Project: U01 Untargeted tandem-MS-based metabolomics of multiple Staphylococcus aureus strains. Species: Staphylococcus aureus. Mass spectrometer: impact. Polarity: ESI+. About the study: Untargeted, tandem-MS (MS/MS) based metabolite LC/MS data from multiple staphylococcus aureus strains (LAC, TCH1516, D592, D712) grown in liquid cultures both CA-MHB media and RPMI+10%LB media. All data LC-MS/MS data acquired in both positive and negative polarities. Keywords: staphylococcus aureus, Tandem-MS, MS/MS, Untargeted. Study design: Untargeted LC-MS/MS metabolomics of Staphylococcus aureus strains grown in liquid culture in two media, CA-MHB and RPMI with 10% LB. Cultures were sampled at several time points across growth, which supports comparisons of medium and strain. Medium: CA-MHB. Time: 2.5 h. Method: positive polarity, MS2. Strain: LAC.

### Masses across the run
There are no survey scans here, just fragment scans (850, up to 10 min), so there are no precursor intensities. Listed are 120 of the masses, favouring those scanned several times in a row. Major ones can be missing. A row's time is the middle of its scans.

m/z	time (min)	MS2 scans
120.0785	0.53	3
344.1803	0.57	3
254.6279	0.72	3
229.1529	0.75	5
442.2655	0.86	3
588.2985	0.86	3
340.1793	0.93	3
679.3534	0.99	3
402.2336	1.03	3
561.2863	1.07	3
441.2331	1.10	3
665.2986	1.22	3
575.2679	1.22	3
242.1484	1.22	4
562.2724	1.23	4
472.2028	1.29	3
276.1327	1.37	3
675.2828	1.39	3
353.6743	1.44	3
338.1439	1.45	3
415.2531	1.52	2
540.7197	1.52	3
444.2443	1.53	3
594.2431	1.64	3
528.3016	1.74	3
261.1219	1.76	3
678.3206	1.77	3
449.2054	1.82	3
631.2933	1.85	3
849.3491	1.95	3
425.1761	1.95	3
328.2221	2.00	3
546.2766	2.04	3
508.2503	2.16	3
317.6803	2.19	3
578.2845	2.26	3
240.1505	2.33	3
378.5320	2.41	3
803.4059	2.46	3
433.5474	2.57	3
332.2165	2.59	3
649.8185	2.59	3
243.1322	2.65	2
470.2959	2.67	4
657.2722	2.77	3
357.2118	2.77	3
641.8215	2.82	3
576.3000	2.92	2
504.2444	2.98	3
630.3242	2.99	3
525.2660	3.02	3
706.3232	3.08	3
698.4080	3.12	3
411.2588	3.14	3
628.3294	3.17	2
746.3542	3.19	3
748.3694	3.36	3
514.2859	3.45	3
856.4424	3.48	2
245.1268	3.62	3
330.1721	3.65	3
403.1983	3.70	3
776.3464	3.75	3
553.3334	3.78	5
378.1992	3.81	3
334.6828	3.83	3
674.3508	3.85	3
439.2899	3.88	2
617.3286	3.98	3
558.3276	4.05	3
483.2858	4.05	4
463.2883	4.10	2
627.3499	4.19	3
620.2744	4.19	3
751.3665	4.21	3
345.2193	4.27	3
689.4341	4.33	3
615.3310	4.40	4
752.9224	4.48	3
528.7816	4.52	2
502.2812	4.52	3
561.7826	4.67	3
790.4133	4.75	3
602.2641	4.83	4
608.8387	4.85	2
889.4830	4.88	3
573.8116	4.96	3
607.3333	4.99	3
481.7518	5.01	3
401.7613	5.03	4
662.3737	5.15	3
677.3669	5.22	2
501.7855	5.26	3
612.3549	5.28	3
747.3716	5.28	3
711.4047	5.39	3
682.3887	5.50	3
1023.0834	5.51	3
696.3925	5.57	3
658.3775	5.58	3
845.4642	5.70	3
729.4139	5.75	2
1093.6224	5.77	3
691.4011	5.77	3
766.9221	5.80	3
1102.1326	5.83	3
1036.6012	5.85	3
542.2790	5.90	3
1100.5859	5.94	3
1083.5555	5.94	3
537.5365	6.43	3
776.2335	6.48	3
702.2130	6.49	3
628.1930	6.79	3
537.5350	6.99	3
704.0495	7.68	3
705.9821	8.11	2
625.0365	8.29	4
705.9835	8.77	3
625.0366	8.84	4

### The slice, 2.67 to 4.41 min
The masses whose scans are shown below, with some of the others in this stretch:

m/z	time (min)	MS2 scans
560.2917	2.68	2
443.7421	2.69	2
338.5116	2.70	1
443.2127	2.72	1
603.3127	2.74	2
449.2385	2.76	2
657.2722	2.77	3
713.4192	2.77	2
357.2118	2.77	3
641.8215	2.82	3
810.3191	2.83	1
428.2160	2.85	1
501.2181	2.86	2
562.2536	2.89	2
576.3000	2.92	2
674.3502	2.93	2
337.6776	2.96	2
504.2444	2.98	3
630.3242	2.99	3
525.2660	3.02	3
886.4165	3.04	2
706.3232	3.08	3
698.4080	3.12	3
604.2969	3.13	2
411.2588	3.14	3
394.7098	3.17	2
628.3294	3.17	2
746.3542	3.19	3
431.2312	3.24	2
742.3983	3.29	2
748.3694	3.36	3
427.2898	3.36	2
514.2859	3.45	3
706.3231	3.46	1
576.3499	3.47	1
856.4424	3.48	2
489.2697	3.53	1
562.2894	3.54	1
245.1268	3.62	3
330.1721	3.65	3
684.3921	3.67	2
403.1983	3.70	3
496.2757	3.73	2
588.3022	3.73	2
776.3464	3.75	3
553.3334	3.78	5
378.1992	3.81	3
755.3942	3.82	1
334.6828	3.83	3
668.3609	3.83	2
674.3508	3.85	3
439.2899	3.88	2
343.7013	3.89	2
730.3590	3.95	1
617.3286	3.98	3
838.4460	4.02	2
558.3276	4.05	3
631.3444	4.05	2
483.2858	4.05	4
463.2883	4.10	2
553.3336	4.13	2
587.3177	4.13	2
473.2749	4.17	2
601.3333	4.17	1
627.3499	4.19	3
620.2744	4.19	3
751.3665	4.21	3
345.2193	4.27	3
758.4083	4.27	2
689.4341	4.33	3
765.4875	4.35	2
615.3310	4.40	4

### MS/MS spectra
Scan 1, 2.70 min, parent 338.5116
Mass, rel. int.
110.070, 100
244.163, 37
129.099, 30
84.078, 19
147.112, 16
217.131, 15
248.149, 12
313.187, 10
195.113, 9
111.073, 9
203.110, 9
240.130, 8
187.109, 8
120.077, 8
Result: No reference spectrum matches. No formula scored well.

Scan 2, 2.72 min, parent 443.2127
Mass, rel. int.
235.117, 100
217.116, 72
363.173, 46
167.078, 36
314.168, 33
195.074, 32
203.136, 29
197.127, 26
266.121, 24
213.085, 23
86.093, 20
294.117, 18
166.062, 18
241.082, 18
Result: Best ion formula, uncertain: C19H31N4O8+.
Peak formulas, by exact mass:
195.074 C9H11N2O3+
197.127 C10H17N2O2+
203.136 C9H19N2O3+
213.085 C9H13N2O4+
217.116 C9H17N2O4+
241.082 C10H13N2O5+
266.121 C10H20NO7+
294.117 C11H20NO8+
314.168 C14H24N3O5+
363.173 C15H27N2O8+ loss of C4H4N2

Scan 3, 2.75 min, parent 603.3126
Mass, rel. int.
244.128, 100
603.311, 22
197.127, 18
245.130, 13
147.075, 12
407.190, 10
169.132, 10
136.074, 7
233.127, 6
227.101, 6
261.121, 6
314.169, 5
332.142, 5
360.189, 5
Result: [M+H]+ of C29H42N6O8; probably CC(C)C(N)C(=O)N1CCCC1C(=O)NC(Cc1ccc(O)cc1)C(=O)N1CCCC1C(=O)NC(CCC(N)=O)C(=O)O or a near isomer. Likely class: Polypeptides.
Peak formulas, by exact mass:
147.075 C5H11N2O3+
197.127 C10H17N2O2+
233.127 C13H17N2O2+
244.128 C10H18N3O4+
261.121 C14H17N2O3+
314.169 C14H24N3O5+
332.142 C13H22N3O7+
603.311 C29H43N6O8+ precursor

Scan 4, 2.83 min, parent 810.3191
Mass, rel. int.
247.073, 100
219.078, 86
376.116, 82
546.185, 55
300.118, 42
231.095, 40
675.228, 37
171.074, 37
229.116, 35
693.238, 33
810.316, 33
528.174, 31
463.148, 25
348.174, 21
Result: Best ion formula, uncertain: C31H52N7O16S+.
Ranked candidates for C31H51N7O16S [M+H]+:
CSCCC(NC(=O)C(N)CC(=O)O)C(=O)NC(CCC(=O)O)C(=O)NC(CO)C(=O)NC(C(=O)NC(CCC(=O)O)C(=O)NC(C(=O)O)C(C)C)C(C)O (in silico) (12%)
none of these (88%)
Peak formulas, by exact mass:
229.116 C10H17N2O4+
810.316 C31H52N7O16S+ precursor

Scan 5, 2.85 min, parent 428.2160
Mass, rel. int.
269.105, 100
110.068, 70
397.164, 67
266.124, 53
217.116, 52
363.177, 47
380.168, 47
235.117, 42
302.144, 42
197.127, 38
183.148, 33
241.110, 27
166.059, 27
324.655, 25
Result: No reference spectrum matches. No formula scored well.

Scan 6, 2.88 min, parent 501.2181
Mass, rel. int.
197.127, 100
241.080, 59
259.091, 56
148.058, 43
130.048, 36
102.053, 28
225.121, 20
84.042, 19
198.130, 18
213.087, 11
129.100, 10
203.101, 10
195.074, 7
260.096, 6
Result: Likely formula C21H32N4O10 ([M+H]+, ion C21H33N4O10+). Likely class: Polypeptides.
Ranked candidates for C21H32N4O10 [M+H]+:
CC(C)CC(NC(=O)C1CCC(=O)N1)C(=O)NC(CCC(=O)O)C(=O)NC(CCC(=O)O)C(=O)O (in silico) (8%)
CCC(C)C(NC(=O)C1CCC(=O)N1)C(=O)NC(CCC(=O)O)C(=O)NC(CCC(=O)O)C(=O)O (in silico) (7%)
none of these (85%)
Peak formulas, by exact mass:
129.100 C6H13N2O+
195.074 C9H11N2O3+
197.127 C10H17N2O2+
203.101 C8H15N2O4+
213.087 C9H13N2O4+
225.121 C11H17N2O3+
241.080 C10H13N2O5+
259.091 C10H15N2O6+

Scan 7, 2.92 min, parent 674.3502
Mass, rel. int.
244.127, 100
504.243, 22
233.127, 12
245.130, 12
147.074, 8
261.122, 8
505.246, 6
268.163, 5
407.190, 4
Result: [M+H]+ of C32H47N7O9; a weak lead is CC(N)C(=O)NC(C(=O)N1CCCC1C(=O)NC(Cc1ccc(O)cc1)C(=O)N1CCCC1C(=O)NC(CCC(N)=O)C(=O)O)C(C)C or something close to it.
Peak formulas, by exact mass:
233.127 C13H17N2O2+
261.122 C14H17N2O3+
268.163 C13H22N3O3+
407.190 C19H27N4O6+

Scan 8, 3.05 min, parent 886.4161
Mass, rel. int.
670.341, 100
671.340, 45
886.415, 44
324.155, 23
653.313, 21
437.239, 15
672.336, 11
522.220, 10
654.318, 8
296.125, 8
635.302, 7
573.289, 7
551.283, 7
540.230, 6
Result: Likely formula C37H59N9O16 ([M+H]+, ion C37H60N9O16+).

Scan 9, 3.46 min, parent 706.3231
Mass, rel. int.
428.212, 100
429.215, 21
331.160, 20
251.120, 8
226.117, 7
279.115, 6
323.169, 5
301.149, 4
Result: Likely formula C32H47N7O9S ([M+H]+, ion C32H48N7O9S+).
Ranked candidates for C32H47N7O9S [M+H]+:
CSCCC(N)C(=O)NC(Cc1ccccc1)C(=O)N1CCCC1C(=O)N1CCCC1C(=O)NC(CCC(N)=O)C(=O)NC(CO)C(=O)O (in silico) (21%)
none of these (79%)
Peak formulas, by exact mass:
226.117 C10H16N3O3+
251.120 C13H19N2OS+

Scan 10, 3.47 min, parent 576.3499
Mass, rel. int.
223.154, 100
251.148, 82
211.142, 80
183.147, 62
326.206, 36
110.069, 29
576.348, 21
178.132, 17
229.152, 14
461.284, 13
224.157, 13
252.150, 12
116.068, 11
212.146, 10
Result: Likely formula C28H45N7O6 ([M+H]+, ion C28H46N7O6+). Likely class: Polypeptides.
Ranked candidates for C28H45N7O6 [M+H]+:
CC(C)CC(NC(=O)C1CCCN1C(=O)C(CC(C)C)NC(=O)C(N)Cc1cnc[nH]1)C(=O)N1CCCC1C(=O)O (13%)
CCC(C)C(NC(=O)C1CCCN1C(=O)C(NC(=O)C(N)Cc1cnc[nH]1)C(C)CC)C(=O)N1CCCC1C(=O)O (in silico) (4%)
CCC(C)C(NC(=O)C(N)Cc1cnc[nH]1)C(=O)N1CCCC1C(=O)NC(CC(C)C)C(=O)N1CCCC1C(=O)O (in silico) (3%)
none of these (80%)
Peak formulas, by exact mass:
178.132 C10H16N3+
183.147 C10H19N2O+
211.142 C11H19N2O2+
229.152 C11H21N2O3+
576.348 C28H46N7O6+ precursor

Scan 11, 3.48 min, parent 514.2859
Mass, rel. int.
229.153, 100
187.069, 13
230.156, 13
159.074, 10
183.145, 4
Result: Composition C23H40N5O8+; not identified further.
Peak formulas, by exact mass:
187.069 C7H11N2O4+
229.153 C11H21N2O3+

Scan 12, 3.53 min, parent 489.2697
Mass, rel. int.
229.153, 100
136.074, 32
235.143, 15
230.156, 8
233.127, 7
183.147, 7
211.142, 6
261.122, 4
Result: Composition C25H37N4O6+; not identified further.
Peak formulas, by exact mass:
183.147 C10H19N2O+
211.142 C11H19N2O2+
229.153 C11H21N2O3+
233.127 C13H17N2O2+
235.143 C13H19N2O2+
261.122 C14H17N2O3+

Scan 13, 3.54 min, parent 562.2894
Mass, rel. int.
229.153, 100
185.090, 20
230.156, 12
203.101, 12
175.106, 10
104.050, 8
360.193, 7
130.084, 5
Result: Likely formula C24H43N5O8S ([M+H]+, ion C24H44N5O8S+).
Peak formulas, by exact mass:
185.090 C8H13N2O3+
203.101 C8H15N2O4+
229.153 C11H21N2O3+
360.193 C16H30N3O4S+

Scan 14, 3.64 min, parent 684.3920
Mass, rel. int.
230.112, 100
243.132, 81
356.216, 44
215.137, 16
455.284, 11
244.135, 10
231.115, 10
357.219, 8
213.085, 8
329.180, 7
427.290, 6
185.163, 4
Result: Likely formula C31H53N7O10 ([M+H]+, ion C31H54N7O10+). Likely class: Carboxylic acids and derivatives.
Peak formulas, by exact mass:
185.163 C10H21N2O+
213.085 C9H13N2O4+
215.137 C10H19N2O3+

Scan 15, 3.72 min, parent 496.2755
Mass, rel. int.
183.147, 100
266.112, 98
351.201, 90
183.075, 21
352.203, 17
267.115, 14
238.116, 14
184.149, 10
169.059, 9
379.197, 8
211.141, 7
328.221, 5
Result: Likely formula C23H37N5O7 ([M+H]+, ion C23H38N5O7+). Likely class: Polypeptides.
Ranked candidates for C23H37N5O7 [M+H]+:
CCC(C)C(NC(=O)C1CCCN1C(=O)CNC(=O)C1CCC(=O)N1)C(=O)NC(C(=O)O)C(C)C (in silico) (15%)
CC(C)CC(NC(=O)C1CCCN1C(=O)CNC(=O)C1CCC(=O)N1)C(=O)NC(C(=O)O)C(C)C (in silico) (4%)
none of these (81%)
Peak formulas, by exact mass:
183.075 C8H11N2O3+
183.147 C10H19N2O+
238.116 C11H16N3O3+
266.112 C12H16N3O4+
328.221 C16H30N3O4+
351.201 C17H27N4O4+
379.197 C18H27N4O5+

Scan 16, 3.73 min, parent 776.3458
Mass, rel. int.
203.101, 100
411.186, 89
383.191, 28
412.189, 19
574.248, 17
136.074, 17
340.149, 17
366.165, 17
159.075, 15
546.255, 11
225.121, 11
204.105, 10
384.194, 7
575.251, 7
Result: Likely formula C35H49N7O13 ([M+H]+, ion C35H50N7O13+). Likely class: Polypeptides.
Ranked candidates for C35H49N7O13 [M+H]+:
CC(C)CC(NC(=O)C1CCC(=O)N1)C(=O)NC(CC(=O)O)C(=O)NC(C)C(=O)NC(Cc1ccc(O)cc1)C(=O)N1CCCC1C(=O)NC(CO)C(=O)O (in silico) (10%)
none of these (90%)
Peak formulas, by exact mass:
159.075 C6H11N2O3+
203.101 C8H15N2O4+
225.121 C11H17N2O3+

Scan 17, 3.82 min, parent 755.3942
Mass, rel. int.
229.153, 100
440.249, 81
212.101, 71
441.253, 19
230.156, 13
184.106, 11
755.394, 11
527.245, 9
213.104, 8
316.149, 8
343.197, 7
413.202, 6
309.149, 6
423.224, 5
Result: Likely formula C33H54N8O12 ([M+H]+, ion C33H55N8O12+).
Peak formulas, by exact mass:
184.106 C8H14N3O2+
212.101 C9H14N3O3+
229.153 C11H21N2O3+
755.394 C33H55N8O12+ precursor

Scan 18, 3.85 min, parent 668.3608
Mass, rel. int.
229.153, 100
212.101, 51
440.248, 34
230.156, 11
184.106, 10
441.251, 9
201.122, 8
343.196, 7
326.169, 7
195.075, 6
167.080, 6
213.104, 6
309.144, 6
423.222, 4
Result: Likely formula C30H49N7O10 ([M+H]+, ion C30H50N7O10+). Likely class: Peptidomimetics.
Peak formulas, by exact mass:
167.080 C8H11N2O2+
195.075 C9H11N2O3+
201.122 C9H17N2O3+
212.101 C9H14N3O3+
229.153 C11H21N2O3+

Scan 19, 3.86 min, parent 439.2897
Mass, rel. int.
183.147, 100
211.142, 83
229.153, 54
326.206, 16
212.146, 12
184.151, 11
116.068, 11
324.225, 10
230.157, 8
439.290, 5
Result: Likely formula C22H38N4O5 ([M+H]+, ion C22H39N4O5+). Likely class: Polypeptides.
Ranked candidates for C22H38N4O5 [M+H]+:
CC(C)CC(N)C(=O)N1CCCC1C(=O)NC(CC(C)C)C(=O)N1CCCC1C(=O)O (in silico) (7%)
CCC(C)C(N)C(=O)N1CCCC1C(=O)NC(CC(C)C)C(=O)N1CCCC1C(=O)O (in silico) (4%)
CCC(C)C(NC(=O)C1CCCN1C(=O)C(N)CC(C)C)C(=O)N1CCCC1C(=O)O (in silico) (3%)
none of these (86%)
Peak formulas, by exact mass:
183.147 C10H19N2O+
211.142 C11H19N2O2+
229.153 C11H21N2O3+
324.225 C17H30N3O3+
326.206 C16H28N3O4+
439.290 C22H39N4O5+ precursor

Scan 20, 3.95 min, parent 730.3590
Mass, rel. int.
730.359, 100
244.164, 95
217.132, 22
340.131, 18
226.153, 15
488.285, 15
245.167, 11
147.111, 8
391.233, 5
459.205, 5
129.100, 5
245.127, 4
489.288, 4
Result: Likely formula C35H51N7O8S ([M+H]+, ion C35H52N7O8S+).
Ranked candidates for C35H51N7O8S [M+H]+:
CSCCC(NC(=O)C1CCC(=O)N1)C(=O)N1CCCC1C(=O)NC(Cc1ccccc1)C(=O)N1CCCC1C(=O)NC(CCCCN)C(=O)O (in silico) (23%)
none of these (77%)
Peak formulas, by exact mass:
217.132 C13H17N2O+
226.153 C11H20N3O2+
244.164 C11H22N3O3+
245.127 C14H17N2O2+
730.359 C35H52N7O8S+ precursor

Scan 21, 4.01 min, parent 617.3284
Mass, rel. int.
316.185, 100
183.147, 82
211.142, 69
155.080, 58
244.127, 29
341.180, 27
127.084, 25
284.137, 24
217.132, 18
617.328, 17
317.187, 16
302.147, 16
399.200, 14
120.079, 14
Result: Likely formula C30H44N6O8 ([M+H]+, ion C30H45N6O8+).
Ranked candidates for C30H44N6O8 [M+H]+:
CC(C)CC(NC(=O)C1CCCN1C(=O)C(Cc1ccccc1)NC(=O)C1CCCN1C(=O)CN)C(=O)NC(CO)C(=O)O (in silico) (8%)
CCC(C)C(NC(=O)C1CCCN1C(=O)C(Cc1ccccc1)NC(=O)C1CCCN1C(=O)CN)C(=O)NC(CO)C(=O)O (in silico) (8%)
none of these (84%)
Peak formulas, by exact mass:
155.080 C7H11N2O2+
211.142 C11H19N2O2+
217.132 C13H17N2O+
244.127 C10H18N3O4+
284.137 C16H18N3O2+
316.185 C14H26N3O5+
341.180 C15H25N4O5+
617.328 C30H45N6O8+ precursor

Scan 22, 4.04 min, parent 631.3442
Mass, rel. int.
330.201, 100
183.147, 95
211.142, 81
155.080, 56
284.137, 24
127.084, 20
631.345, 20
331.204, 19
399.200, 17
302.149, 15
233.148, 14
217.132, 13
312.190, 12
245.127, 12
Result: Likely formula C31H46N6O8 ([M+H]+, ion C31H47N6O8+). Likely class: Polypeptides.
Peak formulas, by exact mass:
211.142 C11H19N2O2+
217.132 C13H17N2O+
233.148 C10H21N2O4+
245.127 C14H17N2O2+
284.137 C16H18N3O2+
302.149 C16H20N3O3+
312.190 C15H26N3O4+
330.201 C15H28N3O5+
631.345 C31H47N6O8+ precursor

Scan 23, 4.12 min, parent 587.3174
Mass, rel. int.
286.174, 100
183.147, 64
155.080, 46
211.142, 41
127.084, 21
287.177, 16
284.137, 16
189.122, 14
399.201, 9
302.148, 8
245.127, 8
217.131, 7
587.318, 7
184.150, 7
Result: Likely formula C29H42N6O7 ([M+H]+, ion C29H43N6O7+).
Ranked candidates for C29H42N6O7 [M+H]+:
CC(C)CC(NC(=O)C1CCCN1C(=O)C(Cc1ccccc1)NC(=O)C1CCCN1C(=O)CN)C(=O)NCC(=O)O (in silico) (13%)
CCC(C)C(NC(=O)C1CCCN1C(=O)C(Cc1ccccc1)NC(=O)C1CCCN1C(=O)CN)C(=O)NCC(=O)O (in silico) (6%)
none of these (81%)
Peak formulas, by exact mass:
183.147 C10H19N2O+
189.122 C8H17N2O3+
211.142 C11H19N2O2+
245.127 C14H17N2O2+
284.137 C16H18N3O2+
286.174 C13H24N3O4+
302.148 C16H20N3O3+
587.318 C29H43N6O7+ precursor

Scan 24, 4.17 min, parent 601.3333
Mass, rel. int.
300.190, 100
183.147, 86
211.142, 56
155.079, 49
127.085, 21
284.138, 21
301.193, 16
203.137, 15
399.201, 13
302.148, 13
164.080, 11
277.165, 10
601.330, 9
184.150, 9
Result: Likely formula C30H44N6O7 ([M+H]+, ion C30H45N6O7+).
Ranked candidates for C30H44N6O7 [M+H]+:
CC(C)CC(NC(=O)C1CCCN1C(=O)C(Cc1ccccc1)NC(=O)C1CCCN1C(=O)CN)C(=O)NC(C)C(=O)O (in silico) (8%)
CCC(C)C(NC(=O)C1CCCN1C(=O)C(Cc1ccccc1)NC(=O)C1CCCN1C(=O)CN)C(=O)NC(C)C(=O)O (in silico) (4%)
none of these (88%)
Peak formulas, by exact mass:
164.080 C8H10N3O+
183.147 C10H19N2O+
203.137 C9H19N2O3+
211.142 C11H19N2O2+
284.138 C16H18N3O2+
300.190 C14H26N3O4+
302.148 C16H20N3O3+
399.201 C21H27N4O4+
601.330 C30H45N6O7+ precursor

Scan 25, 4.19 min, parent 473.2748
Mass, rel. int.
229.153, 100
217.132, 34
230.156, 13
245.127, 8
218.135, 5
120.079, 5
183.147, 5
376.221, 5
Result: Likely formula C25H36N4O5 ([M+H]+, ion C25H37N4O5+). Likely class: Polypeptides.
Ranked candidates for C25H36N4O5 [M+H]+:
CCC(C)C(NC(=O)C1CCCN1C(=O)C(Cc1ccccc1)NC(=O)C1CCCN1)C(=O)O (in silico) (19%)
CC(C)CC(NC(=O)C1CCCN1C(=O)C(Cc1ccccc1)NC(=O)C1CCCN1)C(=O)O (in silico) (3%)
none of these (78%)
Peak formulas, by exact mass:
120.079 C8H10N+
183.147 C10H19N2O+
217.132 C13H17N2O+
229.153 C11H21N2O3+
245.127 C14H17N2O2+
376.221 C20H30N3O4+ loss of C5H7NO

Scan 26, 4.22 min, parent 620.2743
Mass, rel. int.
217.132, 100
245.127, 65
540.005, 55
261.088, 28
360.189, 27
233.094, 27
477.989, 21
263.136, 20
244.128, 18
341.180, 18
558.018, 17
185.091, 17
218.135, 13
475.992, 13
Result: Likely formula C29H41N5O8S ([M+H]+, ion C29H42N5O8S+). Likely class: Polypeptides.
Ranked candidates for C29H41N5O8S [M+H]+:
CSCCC(NC(=O)C(N)CCC(=O)O)C(=O)N1CCCC1C(=O)NC(Cc1ccccc1)C(=O)N1CCCC1C(=O)O (in silico) (23%)
none of these (77%)
Peak formulas, by exact mass:
185.091 C8H13N2O3+
217.132 C13H17N2O+
244.128 C10H18N3O4+
245.127 C14H17N2O2+

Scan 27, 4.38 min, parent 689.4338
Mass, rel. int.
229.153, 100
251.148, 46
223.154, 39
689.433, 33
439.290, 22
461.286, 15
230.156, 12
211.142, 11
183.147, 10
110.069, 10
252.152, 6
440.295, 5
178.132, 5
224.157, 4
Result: [M+H]+ of C34H56N8O7; a weak lead is CC(C)CC(NC(=O)C1CCCN1C(=O)C(CC(C)C)NC(=O)C1CCCN1C(=O)C(CC(C)C)NC(=O)C(N)Cc1cnc[nH]1)C(=O)O or something close to it.
Ranked candidates for C34H56N8O7 [M+H]+:
CC(C)CC(NC(=O)C1CCCN1C(=O)C(CC(C)C)NC(=O)C1CCCN1C(=O)C(CC(C)C)NC(=O)C(N)Cc1cnc[nH]1)C(=O)O (31%)
CC(C)CC(N)C(=O)NC(Cc1cnc[nH]1)C(=O)NC(CC(C)C)C(=O)N1CCCC1C(=O)NC(CC(C)C)C(=O)N1CCCC1C(=O)O (4%)
none of these (65%)
Peak formulas, by exact mass:
178.132 C10H16N3+
211.142 C11H19N2O2+
689.433 C34H57N8O7+ precursor

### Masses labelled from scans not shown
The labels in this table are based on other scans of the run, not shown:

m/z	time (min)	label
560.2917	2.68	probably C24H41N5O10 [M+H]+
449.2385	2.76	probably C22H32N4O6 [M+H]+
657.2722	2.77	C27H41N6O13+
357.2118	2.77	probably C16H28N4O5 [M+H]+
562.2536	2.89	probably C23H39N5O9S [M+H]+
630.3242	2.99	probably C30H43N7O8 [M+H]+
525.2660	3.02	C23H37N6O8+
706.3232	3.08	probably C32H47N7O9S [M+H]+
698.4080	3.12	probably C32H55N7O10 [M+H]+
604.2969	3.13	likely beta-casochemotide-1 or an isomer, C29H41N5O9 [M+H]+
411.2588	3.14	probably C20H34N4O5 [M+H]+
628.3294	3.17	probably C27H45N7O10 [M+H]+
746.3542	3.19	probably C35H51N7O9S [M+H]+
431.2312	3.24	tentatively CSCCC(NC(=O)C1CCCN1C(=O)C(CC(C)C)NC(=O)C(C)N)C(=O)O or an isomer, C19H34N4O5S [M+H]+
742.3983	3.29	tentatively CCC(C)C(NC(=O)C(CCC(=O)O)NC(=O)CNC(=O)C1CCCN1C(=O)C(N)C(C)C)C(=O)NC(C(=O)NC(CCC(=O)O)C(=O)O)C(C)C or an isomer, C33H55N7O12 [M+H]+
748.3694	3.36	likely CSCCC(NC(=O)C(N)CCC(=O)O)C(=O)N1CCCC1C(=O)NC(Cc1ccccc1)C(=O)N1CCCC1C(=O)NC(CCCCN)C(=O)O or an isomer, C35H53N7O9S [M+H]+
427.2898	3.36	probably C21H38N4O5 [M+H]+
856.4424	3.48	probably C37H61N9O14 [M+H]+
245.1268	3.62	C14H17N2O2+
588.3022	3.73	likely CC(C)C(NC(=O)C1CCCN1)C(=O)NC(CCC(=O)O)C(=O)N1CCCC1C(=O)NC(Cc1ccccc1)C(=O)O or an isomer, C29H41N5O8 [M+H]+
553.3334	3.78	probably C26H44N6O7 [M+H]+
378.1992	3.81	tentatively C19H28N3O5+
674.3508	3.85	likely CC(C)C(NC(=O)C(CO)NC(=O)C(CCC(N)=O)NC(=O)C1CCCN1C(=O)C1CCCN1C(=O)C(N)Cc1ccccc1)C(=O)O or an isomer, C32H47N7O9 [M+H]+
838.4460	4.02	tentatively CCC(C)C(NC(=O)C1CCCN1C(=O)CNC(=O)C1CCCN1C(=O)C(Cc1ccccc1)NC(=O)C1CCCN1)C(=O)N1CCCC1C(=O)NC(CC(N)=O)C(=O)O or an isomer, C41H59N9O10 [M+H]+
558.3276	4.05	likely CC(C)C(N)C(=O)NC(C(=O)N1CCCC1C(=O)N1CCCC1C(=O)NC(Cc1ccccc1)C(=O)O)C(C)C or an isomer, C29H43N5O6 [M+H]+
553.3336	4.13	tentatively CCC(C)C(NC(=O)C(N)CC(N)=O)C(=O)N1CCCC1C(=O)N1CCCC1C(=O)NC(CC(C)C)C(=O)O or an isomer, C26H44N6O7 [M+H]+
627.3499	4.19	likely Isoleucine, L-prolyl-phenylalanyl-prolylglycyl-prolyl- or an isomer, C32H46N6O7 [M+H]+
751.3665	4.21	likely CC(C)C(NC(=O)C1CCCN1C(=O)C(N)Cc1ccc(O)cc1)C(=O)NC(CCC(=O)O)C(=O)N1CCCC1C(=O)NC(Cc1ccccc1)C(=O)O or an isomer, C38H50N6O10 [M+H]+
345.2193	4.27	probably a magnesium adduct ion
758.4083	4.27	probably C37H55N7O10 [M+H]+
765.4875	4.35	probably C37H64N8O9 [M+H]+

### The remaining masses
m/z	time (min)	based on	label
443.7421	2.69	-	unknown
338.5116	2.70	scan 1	unknown
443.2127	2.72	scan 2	tentatively C19H31N4O8+
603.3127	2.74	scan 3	likely CC(C)C(N)C(=O)N1CCCC1C(=O)NC(Cc1ccc(O)cc1)C(=O)N1CCCC1C(=O)NC(CCC(N)=O)C(=O)O or an isomer, C29H42N6O8 [M+H]+
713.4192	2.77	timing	probably [2M+H]+ of the molecule that gives 357.2118 (C16H28N4O5)
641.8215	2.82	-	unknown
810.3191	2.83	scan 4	tentatively C31H52N7O16S+
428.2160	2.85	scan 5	unknown
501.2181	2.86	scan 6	probably C21H32N4O10 [M+H]+
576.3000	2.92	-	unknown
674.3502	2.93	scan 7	tentatively CC(N)C(=O)NC(C(=O)N1CCCC1C(=O)NC(Cc1ccc(O)cc1)C(=O)N1CCCC1C(=O)NC(CCC(N)=O)C(=O)O)C(C)C or an isomer, C32H47N7O9 [M+H]+
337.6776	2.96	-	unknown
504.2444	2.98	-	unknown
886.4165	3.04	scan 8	probably C37H59N9O16 [M+H]+
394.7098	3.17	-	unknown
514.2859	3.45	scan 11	C23H40N5O8+
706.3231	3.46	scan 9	probably C32H47N7O9S [M+H]+
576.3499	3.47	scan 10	probably C28H45N7O6 [M+H]+
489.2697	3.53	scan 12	C25H37N4O6+
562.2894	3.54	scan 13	probably C24H43N5O8S [M+H]+
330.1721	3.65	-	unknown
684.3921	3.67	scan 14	probably C31H53N7O10 [M+H]+
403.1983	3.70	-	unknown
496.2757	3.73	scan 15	probably C23H37N5O7 [M+H]+
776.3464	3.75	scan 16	probably C35H49N7O13 [M+H]+
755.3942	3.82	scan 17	probably C33H54N8O12 [M+H]+
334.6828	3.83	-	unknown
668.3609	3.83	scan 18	probably C30H49N7O10 [M+H]+
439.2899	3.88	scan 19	probably C22H38N4O5 [M+H]+
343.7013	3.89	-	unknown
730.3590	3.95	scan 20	probably C35H51N7O8S [M+H]+
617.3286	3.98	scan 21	probably C30H44N6O8 [M+H]+
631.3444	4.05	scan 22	probably C31H46N6O8 [M+H]+
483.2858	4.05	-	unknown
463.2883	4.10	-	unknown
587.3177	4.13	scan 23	probably C29H42N6O7 [M+H]+
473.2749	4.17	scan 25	probably C25H36N4O5 [M+H]+
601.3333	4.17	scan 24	probably C30H44N6O7 [M+H]+
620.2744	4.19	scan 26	probably C29H41N5O8S [M+H]+
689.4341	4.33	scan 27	tentatively CC(C)CC(NC(=O)C1CCCN1C(=O)C(CC(C)C)NC(=O)C1CCCN1C(=O)C(CC(C)C)NC(=O)C(N)Cc1cnc[nH]1)C(=O)O or an isomer, C34H56N8O7 [M+H]+
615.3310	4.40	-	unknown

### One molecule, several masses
- At 2.77 min, 2 masses probably come from one molecule, C16H28N4O5: 357.2118 [M+H]+ and 713.4192 [2M+H]+.